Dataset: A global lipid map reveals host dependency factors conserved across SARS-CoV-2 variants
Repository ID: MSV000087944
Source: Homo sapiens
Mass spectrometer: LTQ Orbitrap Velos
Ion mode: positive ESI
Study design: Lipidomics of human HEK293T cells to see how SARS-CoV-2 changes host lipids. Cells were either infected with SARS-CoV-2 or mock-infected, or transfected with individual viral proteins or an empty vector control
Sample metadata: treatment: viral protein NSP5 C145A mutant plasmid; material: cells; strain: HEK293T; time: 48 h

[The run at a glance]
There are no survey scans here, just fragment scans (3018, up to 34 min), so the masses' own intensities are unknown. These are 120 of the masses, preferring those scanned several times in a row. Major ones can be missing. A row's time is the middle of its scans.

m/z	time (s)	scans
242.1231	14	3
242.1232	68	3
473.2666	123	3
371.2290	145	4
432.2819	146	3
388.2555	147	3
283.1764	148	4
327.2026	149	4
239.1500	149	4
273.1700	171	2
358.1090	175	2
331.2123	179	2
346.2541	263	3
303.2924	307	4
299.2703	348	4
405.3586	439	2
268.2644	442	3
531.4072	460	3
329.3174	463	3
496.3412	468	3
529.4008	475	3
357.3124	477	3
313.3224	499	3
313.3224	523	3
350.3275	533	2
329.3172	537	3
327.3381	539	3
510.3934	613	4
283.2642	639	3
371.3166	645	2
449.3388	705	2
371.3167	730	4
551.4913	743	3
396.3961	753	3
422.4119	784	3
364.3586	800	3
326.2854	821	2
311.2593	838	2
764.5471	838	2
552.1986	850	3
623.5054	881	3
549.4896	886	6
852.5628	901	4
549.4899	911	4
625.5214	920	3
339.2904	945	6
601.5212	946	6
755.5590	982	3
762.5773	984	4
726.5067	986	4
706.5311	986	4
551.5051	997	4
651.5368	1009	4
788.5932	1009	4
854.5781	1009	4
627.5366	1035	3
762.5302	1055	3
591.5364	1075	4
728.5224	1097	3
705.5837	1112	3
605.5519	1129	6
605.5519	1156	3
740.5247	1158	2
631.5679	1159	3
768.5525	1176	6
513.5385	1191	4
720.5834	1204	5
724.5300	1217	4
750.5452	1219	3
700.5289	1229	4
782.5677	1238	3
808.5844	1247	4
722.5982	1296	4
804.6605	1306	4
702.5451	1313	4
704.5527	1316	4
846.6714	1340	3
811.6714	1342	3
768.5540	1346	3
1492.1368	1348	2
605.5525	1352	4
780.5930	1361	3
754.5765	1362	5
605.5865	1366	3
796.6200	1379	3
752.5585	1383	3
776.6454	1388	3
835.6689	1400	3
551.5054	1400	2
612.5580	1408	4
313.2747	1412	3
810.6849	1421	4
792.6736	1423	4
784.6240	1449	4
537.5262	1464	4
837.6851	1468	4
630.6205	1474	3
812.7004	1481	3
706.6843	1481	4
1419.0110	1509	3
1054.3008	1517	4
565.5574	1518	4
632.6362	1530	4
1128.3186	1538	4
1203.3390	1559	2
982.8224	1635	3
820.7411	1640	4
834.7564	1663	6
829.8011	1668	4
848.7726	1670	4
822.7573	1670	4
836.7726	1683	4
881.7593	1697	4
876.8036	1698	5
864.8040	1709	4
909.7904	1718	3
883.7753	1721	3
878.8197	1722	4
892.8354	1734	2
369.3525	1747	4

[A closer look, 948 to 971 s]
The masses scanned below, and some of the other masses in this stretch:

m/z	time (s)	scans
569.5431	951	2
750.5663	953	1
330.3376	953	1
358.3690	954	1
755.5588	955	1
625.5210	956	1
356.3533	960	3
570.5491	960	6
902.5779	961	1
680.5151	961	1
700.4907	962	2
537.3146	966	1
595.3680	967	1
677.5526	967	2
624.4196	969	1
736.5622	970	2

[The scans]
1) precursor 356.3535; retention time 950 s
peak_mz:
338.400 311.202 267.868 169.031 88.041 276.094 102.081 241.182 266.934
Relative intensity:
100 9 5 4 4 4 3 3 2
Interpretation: Ion formula C22H46NO2+; adduct and structure open. Some main peaks are unassigned, so the spectrum may be mixed.

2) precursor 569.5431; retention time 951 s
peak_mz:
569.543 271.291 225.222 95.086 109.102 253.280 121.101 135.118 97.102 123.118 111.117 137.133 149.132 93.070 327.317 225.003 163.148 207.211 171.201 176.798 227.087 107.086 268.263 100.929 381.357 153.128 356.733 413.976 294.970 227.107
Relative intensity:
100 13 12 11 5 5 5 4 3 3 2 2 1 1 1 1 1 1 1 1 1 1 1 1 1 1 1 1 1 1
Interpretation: By mass alone: 163.148 C12H19+, 153.128 C10H17O+, 137.133 C10H17+, 135.118 C10H15+, 121.101 C9H13+, 109.102 C8H13+, 107.086 C8H11+, 95.086 C7H11+, 93.070 C7H9+.

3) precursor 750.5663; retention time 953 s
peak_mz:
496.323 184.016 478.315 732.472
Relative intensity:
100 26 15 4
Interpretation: Tentative composition C40H81NO9P+. This scan alone may not settle the call. Some main peaks are unassigned, so the spectrum may be mixed.

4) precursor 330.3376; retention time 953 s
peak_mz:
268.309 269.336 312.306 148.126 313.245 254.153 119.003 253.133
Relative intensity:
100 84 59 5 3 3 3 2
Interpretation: Ion formula C20H44NO2+; adduct and structure open. This scan alone may not settle the call. Some main peaks are unassigned, so the spectrum may be mixed.

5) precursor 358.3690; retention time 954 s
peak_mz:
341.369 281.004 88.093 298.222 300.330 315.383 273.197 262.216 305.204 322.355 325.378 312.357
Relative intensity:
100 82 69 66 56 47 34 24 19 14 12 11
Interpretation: Tentative composition C22H48NO2+.

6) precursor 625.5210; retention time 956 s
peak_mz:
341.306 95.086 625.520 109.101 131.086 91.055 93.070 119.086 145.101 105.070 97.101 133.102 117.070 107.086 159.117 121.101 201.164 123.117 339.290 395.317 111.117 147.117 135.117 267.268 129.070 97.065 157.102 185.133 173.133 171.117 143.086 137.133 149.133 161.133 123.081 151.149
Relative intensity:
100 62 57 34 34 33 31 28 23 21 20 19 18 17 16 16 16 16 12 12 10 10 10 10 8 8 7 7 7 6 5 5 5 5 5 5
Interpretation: Tentative composition C41H69O4+.
Peak formulas, by exact mass:
  91.055 C7H7+
  93.070 C7H9+
  95.086 C7H11+
  97.065 C6H9O+
  97.101 C7H13+
  105.070 C8H9+
  107.086 C8H11+
  109.101 C8H13+
  111.117 C8H15+
  117.070 C9H9+
  119.086 C9H11+
  121.101 C9H13+
  123.081 C8H11O+
  123.117 C9H15+
  129.070 C10H9+
  131.086 C10H11+
  133.102 C10H13+
  135.117 C10H15+
  137.133 C10H17+
  143.086 C11H11+
  145.101 C11H13+
  147.117 C11H15+
  149.133 C11H17+
  151.149 C11H19+
  157.102 C12H13+
  159.117 C12H15+
  161.133 C12H17+
  171.117 C13H15+
  173.133 C13H17+
  185.133 C14H17+
  201.164 C15H21+
  339.290 C21H39O3+
  341.306 C21H41O3+
  395.317 C24H43O4+
  625.520 C41H69O4+ precursor

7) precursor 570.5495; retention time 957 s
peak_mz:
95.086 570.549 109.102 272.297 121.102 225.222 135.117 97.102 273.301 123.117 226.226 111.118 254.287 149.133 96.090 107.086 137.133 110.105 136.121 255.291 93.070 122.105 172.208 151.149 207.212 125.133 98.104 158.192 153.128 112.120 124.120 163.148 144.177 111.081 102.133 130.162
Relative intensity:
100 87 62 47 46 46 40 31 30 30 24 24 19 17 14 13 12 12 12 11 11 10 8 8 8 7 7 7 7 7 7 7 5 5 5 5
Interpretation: By mass alone: 163.148 C12H19+, 153.128 C10H17O+, 149.133 C11H17+, 137.133 C10H17+, 135.117 C10H15+, 125.133 C9H17+, 123.117 C9H15+, 121.102 C9H13+, 111.118 C8H15+, 111.081 C7H11O+, 109.102 C8H13+, 107.086 C8H11+, 97.102 C7H13+, 95.086 C7H11+, 93.070 C7H9+.

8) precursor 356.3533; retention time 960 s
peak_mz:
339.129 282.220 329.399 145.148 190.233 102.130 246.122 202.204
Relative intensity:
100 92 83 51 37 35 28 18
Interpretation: Ion formula C22H46NO2+; adduct and structure open. Some main peaks are unassigned, so the spectrum may be mixed.

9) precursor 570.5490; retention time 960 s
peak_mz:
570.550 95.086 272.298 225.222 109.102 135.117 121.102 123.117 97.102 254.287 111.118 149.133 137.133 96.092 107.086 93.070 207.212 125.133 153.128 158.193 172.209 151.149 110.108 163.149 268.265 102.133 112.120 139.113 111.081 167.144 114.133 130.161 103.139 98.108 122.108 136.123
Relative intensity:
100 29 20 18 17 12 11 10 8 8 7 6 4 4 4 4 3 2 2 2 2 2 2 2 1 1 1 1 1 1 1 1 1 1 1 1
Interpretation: By mass alone: 153.128 C10H17O+, 151.149 C11H19+, 149.133 C11H17+, 137.133 C10H17+, 135.117 C10H15+, 125.133 C9H17+, 123.117 C9H15+, 121.102 C9H13+, 111.118 C8H15+, 109.102 C8H13+, 107.086 C8H11+, 97.102 C7H13+, 95.086 C7H11+, 93.070 C7H9+.

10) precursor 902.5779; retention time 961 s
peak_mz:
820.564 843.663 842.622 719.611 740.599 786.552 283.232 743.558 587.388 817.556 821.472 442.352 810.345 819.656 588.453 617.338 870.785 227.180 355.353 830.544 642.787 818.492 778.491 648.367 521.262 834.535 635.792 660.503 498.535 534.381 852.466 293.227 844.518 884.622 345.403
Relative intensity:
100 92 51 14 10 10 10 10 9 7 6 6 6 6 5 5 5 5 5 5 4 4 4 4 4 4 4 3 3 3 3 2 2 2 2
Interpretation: Tentative composition C47H85NO13P+.

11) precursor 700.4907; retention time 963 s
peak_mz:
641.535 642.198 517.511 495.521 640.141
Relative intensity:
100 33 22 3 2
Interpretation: Tentative composition C36H72NNaO8P+. This scan alone may not settle the call. Some main peaks are unassigned, so the spectrum may be mixed.

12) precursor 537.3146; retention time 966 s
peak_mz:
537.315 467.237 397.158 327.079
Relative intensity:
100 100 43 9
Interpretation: Tentative composition C33H46O4P+.
Ranked candidates for C33H45O4P [M+H]+:
  tris[4-(2-methylbutan-2-yl)phenyl] phosphate, CCC(C)(C)c1ccc(OP(=O)(Oc2ccc(C(C)(C)CC)cc2)Oc2ccc(C(C)(C)CC)cc2)cc1: 0.36
  tris[2-(2-methylbutan-2-yl)phenyl] phosphate, CCC(C)(C)c1ccccc1OP(=O)(Oc1ccccc1C(C)(C)CC)Oc1ccccc1C(C)(C)CC: 0.10
  tris(2-pentylphenyl) phosphate, CCCCCc1ccccc1OP(=O)(Oc1ccccc1CCCCC)Oc1ccccc1CCCCC: 0.04
  tris(4-pentylphenyl) phosphate, CCCCCc1ccc(OP(=O)(Oc2ccc(CCCCC)cc2)Oc2ccc(CCCCC)cc2)cc1: 0.04
  something else: 0.46
Peak formulas, by exact mass:
  327.079 C18H16O4P+
  397.158 C23H26O4P+ loss of C10H20
  467.237 C28H36O4P+ loss of C5H10
  537.315 C33H46O4P+ precursor

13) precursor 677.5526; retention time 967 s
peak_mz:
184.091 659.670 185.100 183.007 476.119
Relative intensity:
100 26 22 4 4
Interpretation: Tentative composition C45H73O4+. This scan alone may not settle the call. Some main peaks are unassigned, so the spectrum may be mixed.

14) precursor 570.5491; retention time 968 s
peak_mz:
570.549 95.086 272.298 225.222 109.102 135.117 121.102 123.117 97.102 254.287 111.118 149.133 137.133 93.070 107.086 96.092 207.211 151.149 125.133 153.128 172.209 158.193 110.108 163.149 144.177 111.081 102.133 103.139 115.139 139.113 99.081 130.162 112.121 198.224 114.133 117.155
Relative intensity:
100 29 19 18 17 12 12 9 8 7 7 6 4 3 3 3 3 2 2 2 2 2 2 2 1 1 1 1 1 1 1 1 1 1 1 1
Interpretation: By mass alone: 163.149 C12H19+, 153.128 C10H17O+, 151.149 C11H19+, 149.133 C11H17+, 137.133 C10H17+, 135.117 C10H15+, 123.117 C9H15+, 121.102 C9H13+, 111.118 C8H15+, 109.102 C8H13+, 107.086 C8H11+, 97.102 C7H13+, 95.086 C7H11+, 93.070 C7H9+.

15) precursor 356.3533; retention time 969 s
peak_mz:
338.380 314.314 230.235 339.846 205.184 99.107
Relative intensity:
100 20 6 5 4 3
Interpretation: Ion formula C22H46NO2+; adduct and structure open. Some main peaks are unassigned, so the spectrum may be mixed.

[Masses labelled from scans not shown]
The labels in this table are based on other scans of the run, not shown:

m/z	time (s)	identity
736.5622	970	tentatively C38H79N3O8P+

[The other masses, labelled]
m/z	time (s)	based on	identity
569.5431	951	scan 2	unknown
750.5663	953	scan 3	tentatively C40H81NO9P+ (the spectrum may be mixed)
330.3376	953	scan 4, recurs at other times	probably C20H44NO2+ (the spectrum may be mixed) (perhaps background, or a peak's tail)
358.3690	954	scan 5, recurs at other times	tentatively C22H48NO2+ (perhaps background, or a peak's tail)
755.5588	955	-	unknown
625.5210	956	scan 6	tentatively C41H69O4+
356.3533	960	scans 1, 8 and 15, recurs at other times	probably C22H46NO2+ (the spectrum may be mixed) (perhaps background, or a peak's tail)
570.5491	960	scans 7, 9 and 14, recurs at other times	unknown (perhaps background, or a peak's tail)
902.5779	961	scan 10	tentatively C47H85NO13P+
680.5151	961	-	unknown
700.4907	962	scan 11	tentatively C36H72NNaO8P+ (the spectrum may be mixed)
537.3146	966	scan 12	tentatively C33H46O4P+
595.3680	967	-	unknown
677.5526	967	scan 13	tentatively C45H73O4+ (the spectrum may be mixed)
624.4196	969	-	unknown